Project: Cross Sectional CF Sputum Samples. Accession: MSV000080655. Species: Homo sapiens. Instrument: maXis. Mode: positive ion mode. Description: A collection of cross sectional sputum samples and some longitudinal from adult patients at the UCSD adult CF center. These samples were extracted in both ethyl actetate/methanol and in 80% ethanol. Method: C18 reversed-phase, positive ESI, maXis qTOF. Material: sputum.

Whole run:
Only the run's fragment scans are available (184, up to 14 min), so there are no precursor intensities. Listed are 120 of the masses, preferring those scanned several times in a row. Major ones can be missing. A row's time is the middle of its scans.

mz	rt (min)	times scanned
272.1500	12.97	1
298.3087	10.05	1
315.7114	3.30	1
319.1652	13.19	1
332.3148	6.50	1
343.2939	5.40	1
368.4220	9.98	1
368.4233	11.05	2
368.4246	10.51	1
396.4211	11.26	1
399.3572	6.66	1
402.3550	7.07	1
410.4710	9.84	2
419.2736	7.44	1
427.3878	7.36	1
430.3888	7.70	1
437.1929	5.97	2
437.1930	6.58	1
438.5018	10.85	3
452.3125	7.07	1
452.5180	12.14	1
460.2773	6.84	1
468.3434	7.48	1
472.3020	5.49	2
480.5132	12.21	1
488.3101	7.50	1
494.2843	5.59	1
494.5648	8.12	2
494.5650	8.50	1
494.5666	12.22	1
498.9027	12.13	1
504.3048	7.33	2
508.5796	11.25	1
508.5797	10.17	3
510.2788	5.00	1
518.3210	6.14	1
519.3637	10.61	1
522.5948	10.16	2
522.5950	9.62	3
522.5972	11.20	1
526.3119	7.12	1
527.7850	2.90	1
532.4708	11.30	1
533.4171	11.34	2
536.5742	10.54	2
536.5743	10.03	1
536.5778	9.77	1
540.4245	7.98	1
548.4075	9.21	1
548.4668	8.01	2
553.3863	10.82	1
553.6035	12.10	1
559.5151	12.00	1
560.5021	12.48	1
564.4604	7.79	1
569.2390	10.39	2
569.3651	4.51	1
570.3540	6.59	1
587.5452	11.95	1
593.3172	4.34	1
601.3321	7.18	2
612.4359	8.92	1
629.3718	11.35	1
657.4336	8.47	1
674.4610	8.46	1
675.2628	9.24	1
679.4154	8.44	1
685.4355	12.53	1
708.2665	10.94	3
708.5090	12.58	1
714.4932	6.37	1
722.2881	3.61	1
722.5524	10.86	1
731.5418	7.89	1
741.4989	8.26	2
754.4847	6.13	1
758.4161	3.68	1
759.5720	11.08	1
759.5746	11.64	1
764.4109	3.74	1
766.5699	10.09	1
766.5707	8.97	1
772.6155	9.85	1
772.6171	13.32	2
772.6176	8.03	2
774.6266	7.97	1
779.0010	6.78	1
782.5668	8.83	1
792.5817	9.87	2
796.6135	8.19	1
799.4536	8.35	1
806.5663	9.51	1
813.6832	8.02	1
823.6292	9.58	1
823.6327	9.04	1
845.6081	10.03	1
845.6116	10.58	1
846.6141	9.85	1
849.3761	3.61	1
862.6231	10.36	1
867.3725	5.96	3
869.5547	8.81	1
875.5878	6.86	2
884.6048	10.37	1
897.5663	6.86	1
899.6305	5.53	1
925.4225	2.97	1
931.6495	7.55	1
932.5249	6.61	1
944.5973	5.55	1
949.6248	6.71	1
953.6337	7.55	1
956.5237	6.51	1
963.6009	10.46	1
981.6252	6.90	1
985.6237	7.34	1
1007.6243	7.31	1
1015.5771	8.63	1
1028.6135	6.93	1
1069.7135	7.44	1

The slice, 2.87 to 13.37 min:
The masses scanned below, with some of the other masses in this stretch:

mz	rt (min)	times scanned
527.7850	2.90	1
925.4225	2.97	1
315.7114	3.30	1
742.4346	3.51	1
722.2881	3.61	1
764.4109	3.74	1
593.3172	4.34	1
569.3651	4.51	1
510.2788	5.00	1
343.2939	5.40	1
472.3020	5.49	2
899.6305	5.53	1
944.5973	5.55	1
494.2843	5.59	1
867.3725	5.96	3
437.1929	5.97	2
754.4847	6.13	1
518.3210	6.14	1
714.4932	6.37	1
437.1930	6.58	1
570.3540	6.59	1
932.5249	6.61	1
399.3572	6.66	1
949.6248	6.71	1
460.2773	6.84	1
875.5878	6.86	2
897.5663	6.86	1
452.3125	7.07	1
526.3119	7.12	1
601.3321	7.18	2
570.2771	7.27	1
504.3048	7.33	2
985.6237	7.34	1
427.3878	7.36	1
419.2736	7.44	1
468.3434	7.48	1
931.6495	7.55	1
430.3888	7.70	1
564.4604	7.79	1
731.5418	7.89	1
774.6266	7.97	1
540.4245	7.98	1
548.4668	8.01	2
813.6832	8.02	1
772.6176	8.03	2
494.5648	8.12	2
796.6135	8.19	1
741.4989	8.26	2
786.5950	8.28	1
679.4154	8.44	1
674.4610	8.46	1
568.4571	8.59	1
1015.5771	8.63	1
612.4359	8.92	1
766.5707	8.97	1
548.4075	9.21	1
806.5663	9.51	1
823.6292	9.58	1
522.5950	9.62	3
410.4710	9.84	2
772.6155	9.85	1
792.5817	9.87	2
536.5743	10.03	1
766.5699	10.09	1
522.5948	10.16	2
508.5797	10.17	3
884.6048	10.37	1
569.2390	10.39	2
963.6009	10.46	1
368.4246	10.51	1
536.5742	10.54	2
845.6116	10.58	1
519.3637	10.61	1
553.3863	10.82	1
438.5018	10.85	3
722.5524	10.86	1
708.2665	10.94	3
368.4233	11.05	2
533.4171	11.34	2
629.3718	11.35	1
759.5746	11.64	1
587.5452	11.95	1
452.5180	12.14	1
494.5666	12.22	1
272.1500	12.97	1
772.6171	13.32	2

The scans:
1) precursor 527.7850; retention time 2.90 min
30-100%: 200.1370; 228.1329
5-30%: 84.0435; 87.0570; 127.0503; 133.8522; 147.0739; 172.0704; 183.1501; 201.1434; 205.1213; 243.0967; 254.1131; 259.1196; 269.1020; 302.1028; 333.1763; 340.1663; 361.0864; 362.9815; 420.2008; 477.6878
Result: By mass alone: 172.0704 C6H10N3O3+. Formula: undetermined. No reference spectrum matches.

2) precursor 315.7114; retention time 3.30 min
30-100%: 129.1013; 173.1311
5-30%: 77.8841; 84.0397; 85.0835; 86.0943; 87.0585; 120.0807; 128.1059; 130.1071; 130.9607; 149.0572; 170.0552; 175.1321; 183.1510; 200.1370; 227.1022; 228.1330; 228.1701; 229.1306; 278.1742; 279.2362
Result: Formula: undetermined. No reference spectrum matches.

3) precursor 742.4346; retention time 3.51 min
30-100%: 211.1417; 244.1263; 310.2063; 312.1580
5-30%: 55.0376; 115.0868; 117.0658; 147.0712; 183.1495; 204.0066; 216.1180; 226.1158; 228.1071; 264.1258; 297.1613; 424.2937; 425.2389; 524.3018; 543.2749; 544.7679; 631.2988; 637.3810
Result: Tentative composition C34H60N7O11+. This scan alone may not settle the call. Confidence 0.59.
Peak assignments:
  543.2749 C23H39N6O9+
  310.2063 C11H28N5O5+
  297.1613 C18H21N2O2+
  244.1263 C5H18N5O6+
  228.1071 C7H18NO7+
  211.1417 C9H17N5O+•
  183.1495 C10H19N2O+
  117.0658 C4H9N2O2+
  115.0868 C5H11N2O+

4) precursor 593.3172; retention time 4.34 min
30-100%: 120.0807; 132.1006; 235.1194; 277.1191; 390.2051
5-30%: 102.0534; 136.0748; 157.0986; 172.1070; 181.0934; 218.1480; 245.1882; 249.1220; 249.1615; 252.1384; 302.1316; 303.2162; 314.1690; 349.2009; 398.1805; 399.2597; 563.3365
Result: By mass alone: 120.0807 C8H10N+. Possible markers: 120.0807 (phenylalanine immonium). Formula: undetermined. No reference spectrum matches.

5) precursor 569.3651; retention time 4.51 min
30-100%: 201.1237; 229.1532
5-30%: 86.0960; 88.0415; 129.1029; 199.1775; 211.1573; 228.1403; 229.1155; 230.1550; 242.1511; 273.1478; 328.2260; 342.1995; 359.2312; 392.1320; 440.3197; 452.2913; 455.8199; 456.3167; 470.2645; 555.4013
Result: Tentative composition C27H49N6O7+. This scan alone may not settle the call. Confidence 0.80.
Peak assignments:
  456.3167 C22H42N5O5+
  452.2913 C25H36N6O2+•
  342.1995 C11H28N5O7+
  328.2260 C21H30NO2+
  273.1478 C17H21O3+
  229.1155 C5H17N4O6+
  201.1237 C9H17N2O3+
  129.1029 C6H13N2O+
  86.0960 C5H12N+

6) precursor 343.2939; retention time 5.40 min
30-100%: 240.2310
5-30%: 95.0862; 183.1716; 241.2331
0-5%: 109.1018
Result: Composition C19H39N2O3+; not identified further. Confidence 1.00. Likely class: Carboxylic acids and derivatives.
Peak assignments:
  240.2310 C15H30NO+
  109.1018 C8H13+
  95.0862 C7H11+

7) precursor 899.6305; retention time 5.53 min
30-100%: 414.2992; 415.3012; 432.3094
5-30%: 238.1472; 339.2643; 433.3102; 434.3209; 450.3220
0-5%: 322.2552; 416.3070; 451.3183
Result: Composition C52H87N2O10+; not identified further. Confidence 1.00. Likely class: Steroids and steroid derivatives.
Peak assignments:
  450.3220 C26H44NO5+
  432.3094 C26H42NO4+
  414.2992 C26H40NO3+
  339.2643 C19H35N2O3+

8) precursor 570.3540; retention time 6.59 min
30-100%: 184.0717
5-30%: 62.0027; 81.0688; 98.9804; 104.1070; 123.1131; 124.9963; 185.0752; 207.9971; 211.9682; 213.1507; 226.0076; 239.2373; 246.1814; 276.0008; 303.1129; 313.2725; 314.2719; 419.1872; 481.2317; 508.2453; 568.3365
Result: Fragments are those of a lysophosphatidylcholine. Mass fits LPC 22:5, C30H52NO7P, as [M+H]+.
Peak assignments:
  313.2725 C19H37O3+
  303.1129 C17H20O3P+
  239.2373 C16H31O+
  104.1070 C5H14NO+
  81.0688 C6H9+
  62.0027 C4N+

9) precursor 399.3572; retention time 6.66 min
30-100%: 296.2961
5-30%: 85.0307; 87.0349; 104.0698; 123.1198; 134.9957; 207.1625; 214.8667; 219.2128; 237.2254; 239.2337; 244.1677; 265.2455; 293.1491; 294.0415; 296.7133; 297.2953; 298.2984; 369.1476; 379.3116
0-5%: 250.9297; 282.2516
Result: Ion C23H47N2O3+, likely [M+H]+ of C23H46N2O3; structure open. Confidence 0.90. Likely class: Carboxylic acids and derivatives.
Ranked candidates for C23H46N2O3 [M+H]+:
  pendecamaine, CCCCCCCCCCCCCCCC(=O)NCCC[N+](C)(C)CC(=O)[O-] 49%
  other 51%
Peak assignments:
  296.2961 C19H38NO+
  104.0698 C4H10NO2+

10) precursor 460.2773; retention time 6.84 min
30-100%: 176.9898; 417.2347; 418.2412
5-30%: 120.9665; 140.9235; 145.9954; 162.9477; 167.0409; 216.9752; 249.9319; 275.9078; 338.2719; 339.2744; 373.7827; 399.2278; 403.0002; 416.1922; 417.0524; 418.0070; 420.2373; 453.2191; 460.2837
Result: Tentatively the lipid LPE O-16:1 (C21H44NO6P, [M+Na]+).

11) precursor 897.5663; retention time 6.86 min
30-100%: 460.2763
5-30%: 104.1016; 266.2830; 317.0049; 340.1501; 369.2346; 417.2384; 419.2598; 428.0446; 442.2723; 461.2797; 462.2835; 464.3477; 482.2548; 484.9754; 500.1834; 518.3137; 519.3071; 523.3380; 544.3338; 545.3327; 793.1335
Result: Comes out with scan 10, and together they fit one molecule, C21H44NO6P, as [M+Na]+ there and [2M+Na]+ here. Tentatively the lipid LPE O-16:1 (C21H44NO6P, [2M+Na]+). This ion alone may not settle the call. Confidence 0.53.
Peak assignments:
  266.2830 C18H36N+

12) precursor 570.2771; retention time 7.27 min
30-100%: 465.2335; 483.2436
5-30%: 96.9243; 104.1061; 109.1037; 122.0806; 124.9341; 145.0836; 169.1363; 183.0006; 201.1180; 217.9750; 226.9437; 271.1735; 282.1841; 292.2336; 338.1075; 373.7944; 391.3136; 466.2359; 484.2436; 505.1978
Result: By mass alone: 122.0806 C4H12NO3+, 104.1061 C5H14NO+. Formula: undetermined. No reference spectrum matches.

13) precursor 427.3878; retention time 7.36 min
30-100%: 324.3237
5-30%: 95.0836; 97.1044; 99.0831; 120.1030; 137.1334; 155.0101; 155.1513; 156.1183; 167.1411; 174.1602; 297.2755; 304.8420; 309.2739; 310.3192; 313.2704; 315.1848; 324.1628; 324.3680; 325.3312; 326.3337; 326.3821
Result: Ion C25H51N2O3+, likely [M+H]+ of C25H50N2O3; structure open. This scan alone may not settle the call. Confidence 0.87.
Ranked candidates for C25H50N2O3 [M+H]+:
  carboxymethyl-dimethyl-[3-(octadecanoylamino)propyl]azanium, CCCCCCCCCCCCCCCCCC(=O)NCCC[N+](C)(C)CC(=O)[O-] 41%
  CC(C)CCCCCCCCCCCCCCC(=O)NCCC[N+](C)(C)CC(=O)[O-] 9%
  other 50%
Peak assignments:
  324.3237 C21H42NO+
  137.1334 C10H17+
  120.1030 C5H14NO2+

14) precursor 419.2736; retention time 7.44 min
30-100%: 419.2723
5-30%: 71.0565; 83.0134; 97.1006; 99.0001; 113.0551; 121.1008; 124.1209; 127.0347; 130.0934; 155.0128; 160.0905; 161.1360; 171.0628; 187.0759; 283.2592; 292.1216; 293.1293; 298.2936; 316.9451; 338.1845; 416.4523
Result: By mass alone: 121.1008 C9H13+, 97.1006 C7H13+, 83.0134 C4H3O2+. Formula: undetermined. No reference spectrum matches.

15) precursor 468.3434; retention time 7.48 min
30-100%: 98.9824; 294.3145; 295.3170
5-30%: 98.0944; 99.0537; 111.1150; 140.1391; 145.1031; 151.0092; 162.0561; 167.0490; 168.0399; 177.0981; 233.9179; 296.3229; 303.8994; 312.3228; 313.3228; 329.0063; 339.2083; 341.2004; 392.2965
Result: Composition C23H51NO6P+; not identified further. This scan alone may not settle the call.

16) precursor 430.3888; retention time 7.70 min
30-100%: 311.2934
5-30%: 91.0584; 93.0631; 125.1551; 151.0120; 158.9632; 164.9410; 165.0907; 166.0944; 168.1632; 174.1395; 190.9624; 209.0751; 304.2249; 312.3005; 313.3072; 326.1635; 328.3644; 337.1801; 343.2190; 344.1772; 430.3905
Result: Tentative composition C25H52NO4+. Confidence 0.81.
Peak assignments:
  430.3905 C25H52NO4+ (precursor)
  311.2934 C20H39O2+
  165.0907 C10H13O2+

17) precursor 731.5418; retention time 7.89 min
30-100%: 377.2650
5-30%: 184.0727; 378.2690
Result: Composition C42H76NaO8+; not identified further. Confidence 0.94.
Peak assignments:
  377.2650 C21H38NaO4+

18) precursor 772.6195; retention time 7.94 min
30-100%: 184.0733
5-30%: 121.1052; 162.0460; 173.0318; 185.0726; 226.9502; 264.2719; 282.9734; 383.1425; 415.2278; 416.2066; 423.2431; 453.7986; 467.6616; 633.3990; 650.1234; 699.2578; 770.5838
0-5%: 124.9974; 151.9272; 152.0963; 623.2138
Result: ether phosphatidylcholine; PC O-36:2; C44H86NO7P; [M+H]+.
Peak assignments:
  184.0733 C5H15NO4P+

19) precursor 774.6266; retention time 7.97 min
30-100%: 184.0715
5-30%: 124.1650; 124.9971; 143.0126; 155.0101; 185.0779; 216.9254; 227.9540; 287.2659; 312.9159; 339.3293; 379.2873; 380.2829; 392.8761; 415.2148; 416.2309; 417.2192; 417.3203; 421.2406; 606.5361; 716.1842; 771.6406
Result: Tentative composition C44H87NO7P+. The selected precursor is its M+2 isotope peak.

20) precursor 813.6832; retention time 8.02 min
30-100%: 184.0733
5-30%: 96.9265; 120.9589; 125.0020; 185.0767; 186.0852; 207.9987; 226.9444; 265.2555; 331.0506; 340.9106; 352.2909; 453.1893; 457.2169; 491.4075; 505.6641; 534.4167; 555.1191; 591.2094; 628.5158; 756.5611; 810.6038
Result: Level 3: SM 42:2;O2 | C47H93N2O6P | [M+H]+.
Peak assignments:
  184.0733 C5H15NO4P+

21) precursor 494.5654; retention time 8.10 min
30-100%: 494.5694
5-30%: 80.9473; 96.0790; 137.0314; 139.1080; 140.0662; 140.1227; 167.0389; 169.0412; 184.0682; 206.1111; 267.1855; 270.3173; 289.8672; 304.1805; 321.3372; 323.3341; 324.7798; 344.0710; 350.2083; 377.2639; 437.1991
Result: Tentative composition C34H72N+. Much of the strong signal is not assigned to this ion.

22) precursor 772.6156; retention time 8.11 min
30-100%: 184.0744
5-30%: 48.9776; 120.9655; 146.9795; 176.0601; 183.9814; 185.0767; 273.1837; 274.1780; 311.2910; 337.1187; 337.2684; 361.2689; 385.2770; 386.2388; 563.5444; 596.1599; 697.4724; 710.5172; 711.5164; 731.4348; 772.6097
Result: Probably PC O-36:2, C44H86NO7P, as [M+H]+. This scan alone may not settle the call. Confidence 0.71.
Peak assignments:
  273.1837 C18H25O2+

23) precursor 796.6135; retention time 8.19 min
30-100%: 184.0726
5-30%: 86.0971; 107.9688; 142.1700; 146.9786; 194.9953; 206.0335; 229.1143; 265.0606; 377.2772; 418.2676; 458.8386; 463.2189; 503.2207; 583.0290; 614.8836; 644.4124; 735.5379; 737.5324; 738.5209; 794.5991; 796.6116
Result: By mass alone: 86.0971 C5H12N+. Formula: undetermined. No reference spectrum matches.

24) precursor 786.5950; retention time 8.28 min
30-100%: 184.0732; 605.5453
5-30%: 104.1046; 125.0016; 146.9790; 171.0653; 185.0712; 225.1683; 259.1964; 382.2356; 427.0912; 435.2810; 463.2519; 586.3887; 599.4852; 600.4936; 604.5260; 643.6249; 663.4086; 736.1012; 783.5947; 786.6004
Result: Tentative composition C44H85NO8P+. This scan alone may not settle the call. Confidence 0.75.
Peak assignments:
  786.6004 C44H85NO8P+ (precursor)
  643.6249 C40H83O5+
  586.3887 C31H57NO7P+
  184.0732 C5H15NO4P+
  171.0653 C8H11O4+

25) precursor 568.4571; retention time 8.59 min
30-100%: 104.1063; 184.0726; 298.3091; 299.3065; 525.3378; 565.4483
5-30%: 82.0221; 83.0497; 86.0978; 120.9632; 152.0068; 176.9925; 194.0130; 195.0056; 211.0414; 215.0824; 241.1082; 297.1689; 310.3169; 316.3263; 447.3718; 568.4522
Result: By mass alone: 104.1063 C5H14NO+, 83.0497 C5H7O+. Possible markers: 104.1063 (choline). Formula: undetermined. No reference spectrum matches.

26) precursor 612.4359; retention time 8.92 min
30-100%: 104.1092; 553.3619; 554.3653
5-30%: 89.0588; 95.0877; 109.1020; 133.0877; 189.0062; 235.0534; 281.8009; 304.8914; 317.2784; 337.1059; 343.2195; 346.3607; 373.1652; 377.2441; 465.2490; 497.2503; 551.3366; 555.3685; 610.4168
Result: Precursor loses C3H9N to 553.3619. By mass alone: 109.1020 C8H13+, 89.0588 C4H9O2+. Formula: undetermined. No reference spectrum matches.

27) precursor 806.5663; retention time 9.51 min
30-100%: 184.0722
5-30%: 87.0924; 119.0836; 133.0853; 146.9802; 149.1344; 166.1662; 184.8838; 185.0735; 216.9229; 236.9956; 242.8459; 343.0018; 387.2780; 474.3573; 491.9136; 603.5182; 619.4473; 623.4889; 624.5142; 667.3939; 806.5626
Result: Ion C46H81NO8P+, likely [M+H]+ of C46H80NO8P; structure open.

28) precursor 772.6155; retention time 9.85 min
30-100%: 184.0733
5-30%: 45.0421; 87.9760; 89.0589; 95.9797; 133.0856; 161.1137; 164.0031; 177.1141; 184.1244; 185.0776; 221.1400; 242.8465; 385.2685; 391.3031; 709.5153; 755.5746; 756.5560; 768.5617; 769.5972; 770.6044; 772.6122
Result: Tentatively the lipid PC O-36:2 (C44H86NO7P, [M+H]+). This scan alone may not settle the call. Confidence 0.62.
Peak assignments:
  772.6122 C44H87NO7P+ (precursor)
  385.2685 C18H42O6P+
  184.0733 C5H15NO4P+

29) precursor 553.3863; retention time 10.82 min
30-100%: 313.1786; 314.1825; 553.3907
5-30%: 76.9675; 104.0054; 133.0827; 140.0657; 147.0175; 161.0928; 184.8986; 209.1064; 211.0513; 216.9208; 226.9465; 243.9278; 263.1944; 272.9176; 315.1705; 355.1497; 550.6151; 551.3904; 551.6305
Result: Tentatively vitamin e succinate, Cc1c(C)c2c(c(C)c1OC(=O)CCC(=O)O)CCC(C)(CCCC(C)CCCC(C)CCCC(C)C)O2 or a related isomer (C33H54O5, [M+Na]+).

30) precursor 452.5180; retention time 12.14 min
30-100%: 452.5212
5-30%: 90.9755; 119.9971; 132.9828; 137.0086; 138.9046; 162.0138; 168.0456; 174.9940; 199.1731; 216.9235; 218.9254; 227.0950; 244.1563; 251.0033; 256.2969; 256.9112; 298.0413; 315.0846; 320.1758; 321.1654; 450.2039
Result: Tentative composition C31H66N+. This scan alone may not settle the call. Much of the strong signal is not assigned to this ion.

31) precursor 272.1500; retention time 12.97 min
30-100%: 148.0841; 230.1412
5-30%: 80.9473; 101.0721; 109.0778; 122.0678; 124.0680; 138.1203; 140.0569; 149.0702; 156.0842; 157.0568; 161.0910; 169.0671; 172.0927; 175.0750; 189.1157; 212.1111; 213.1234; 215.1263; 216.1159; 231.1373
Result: Formula: undetermined. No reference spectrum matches.

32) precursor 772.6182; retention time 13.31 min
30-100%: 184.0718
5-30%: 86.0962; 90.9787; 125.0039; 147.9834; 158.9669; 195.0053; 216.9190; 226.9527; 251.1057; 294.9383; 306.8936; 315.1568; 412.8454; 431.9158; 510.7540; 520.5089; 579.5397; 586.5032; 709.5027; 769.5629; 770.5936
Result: ether phosphatidylcholine; PC O-36:2; C44H86NO7P; [M+H]+. Sum composition; the individual chains are not resolved.
Peak assignments:
  520.5089 C34H66NO2+
  195.0053 C5H8O6P+
  86.0962 C5H12N+

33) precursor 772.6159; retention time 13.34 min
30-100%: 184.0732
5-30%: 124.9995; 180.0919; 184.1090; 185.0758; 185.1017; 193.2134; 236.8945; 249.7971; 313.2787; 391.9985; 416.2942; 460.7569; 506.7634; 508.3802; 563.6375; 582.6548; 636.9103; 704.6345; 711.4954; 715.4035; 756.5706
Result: Level 3: PC O-36:2 | C44H86NO7P | [M+H]+.
Peak assignments:
  184.1090 C6H19NO3P+
  184.0732 C5H15NO4P+
  124.9995 C2H6O4P+

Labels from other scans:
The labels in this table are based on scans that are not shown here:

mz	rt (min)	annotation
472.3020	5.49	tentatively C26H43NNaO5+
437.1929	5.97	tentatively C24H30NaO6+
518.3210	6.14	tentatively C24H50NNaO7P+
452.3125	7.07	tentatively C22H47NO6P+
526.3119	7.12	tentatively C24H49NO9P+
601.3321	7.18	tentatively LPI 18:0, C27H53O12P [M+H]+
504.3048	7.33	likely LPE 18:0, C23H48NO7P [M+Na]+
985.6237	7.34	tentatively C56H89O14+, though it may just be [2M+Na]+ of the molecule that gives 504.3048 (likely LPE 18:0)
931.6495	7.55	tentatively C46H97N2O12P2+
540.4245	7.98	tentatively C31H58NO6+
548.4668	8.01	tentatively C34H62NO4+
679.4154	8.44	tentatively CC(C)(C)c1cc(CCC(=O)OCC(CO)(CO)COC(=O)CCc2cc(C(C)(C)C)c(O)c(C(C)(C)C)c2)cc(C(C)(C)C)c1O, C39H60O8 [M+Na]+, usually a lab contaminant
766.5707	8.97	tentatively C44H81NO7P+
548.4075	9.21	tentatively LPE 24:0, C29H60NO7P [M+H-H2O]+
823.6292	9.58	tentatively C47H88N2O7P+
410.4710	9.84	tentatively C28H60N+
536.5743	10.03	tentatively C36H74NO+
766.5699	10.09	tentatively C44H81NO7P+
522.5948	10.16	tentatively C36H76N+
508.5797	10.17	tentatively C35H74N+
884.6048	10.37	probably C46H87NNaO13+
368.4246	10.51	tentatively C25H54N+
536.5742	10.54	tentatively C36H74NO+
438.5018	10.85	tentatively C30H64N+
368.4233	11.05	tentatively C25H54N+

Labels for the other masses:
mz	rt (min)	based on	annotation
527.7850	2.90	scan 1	unlabelled
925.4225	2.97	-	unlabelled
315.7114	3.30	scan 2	unlabelled
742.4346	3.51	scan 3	tentatively C34H60N7O11+
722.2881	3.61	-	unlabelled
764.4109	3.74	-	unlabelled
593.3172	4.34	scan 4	unlabelled
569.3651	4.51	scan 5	tentatively C27H49N6O7+
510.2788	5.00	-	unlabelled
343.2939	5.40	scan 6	C19H39N2O3+
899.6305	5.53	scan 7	C52H87N2O10+
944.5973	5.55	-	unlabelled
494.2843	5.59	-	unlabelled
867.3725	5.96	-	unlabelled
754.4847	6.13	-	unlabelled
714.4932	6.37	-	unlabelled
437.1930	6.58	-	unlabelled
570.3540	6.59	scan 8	LPC 22:5, C30H52NO7P [M+H]+
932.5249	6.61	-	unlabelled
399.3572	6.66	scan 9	probably C23H46N2O3 [M+H]+
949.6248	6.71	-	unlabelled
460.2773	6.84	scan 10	tentatively LPE O-16:1, C21H44NO6P [M+Na]+
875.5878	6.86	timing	probably [2M+H]+ of the molecule that gives 460.2773 (tentatively LPE O-16:1)
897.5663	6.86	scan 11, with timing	probably [2M+Na]+ of the molecule that gives 460.2773 (tentatively LPE O-16:1)
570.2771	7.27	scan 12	unlabelled
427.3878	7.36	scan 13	probably C25H50N2O3 [M+H]+
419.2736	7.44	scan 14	unlabelled
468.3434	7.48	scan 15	probably C23H51NO6P+
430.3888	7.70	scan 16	tentatively C25H52NO4+
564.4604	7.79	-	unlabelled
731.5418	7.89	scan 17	C42H76NaO8+
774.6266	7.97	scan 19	perhaps an isotope peak of C44H87NO7P+
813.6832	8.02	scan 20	SM 42:2;O2, C47H93N2O6P [M+H]+
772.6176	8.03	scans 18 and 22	PC O-36:2, C44H86NO7P [M+H]+
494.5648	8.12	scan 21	tentatively C34H72N+ (the spectrum may be mixed)
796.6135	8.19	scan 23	unlabelled
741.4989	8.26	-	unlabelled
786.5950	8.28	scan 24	tentatively C44H85NO8P+
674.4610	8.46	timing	probably [M+NH4]+ of the molecule that gives 679.4154 (C39H60O8), usually a lab contaminant
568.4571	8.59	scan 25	unlabelled
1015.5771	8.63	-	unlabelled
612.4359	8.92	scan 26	unlabelled
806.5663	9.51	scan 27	probably C46H80NO8P [M+H]+
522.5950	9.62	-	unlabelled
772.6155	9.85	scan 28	tentatively PC O-36:2, C44H86NO7P [M+H]+
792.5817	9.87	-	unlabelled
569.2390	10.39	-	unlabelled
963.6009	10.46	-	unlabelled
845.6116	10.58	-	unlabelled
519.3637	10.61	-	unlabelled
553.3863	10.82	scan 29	tentatively vitamin e succinate or an isomer, C33H54O5 [M+Na]+
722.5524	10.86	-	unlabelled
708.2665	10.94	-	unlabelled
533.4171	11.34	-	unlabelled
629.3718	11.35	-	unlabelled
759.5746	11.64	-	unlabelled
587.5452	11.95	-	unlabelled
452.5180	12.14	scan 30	tentatively C31H66N+ (the spectrum may be mixed)
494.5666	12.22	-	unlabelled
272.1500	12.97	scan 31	unlabelled
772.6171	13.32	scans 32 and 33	PC O-36:2, C44H86NO7P [M+H]+

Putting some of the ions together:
- At 6.84 min, 3 masses probably come from one molecule, tentatively LPE O-16:1 (C21H44NO6P): 460.2773 [M+Na]+, 875.5878 [2M+H]+ and 897.5663 [2M+Na]+.
- At 8.44 min, 2 masses probably come from one molecule, tentatively CC(C)(C)c1cc(CCC(=O)OCC(CO)(CO)COC(=O)CCc2cc(C(C)(C)C)c(O)c(C(C)(C)C)c2)cc(C(C)(C)C)c1O (C39H60O8), usually a lab contaminant: 679.4154 [M+Na]+ and 674.4610 [M+NH4]+.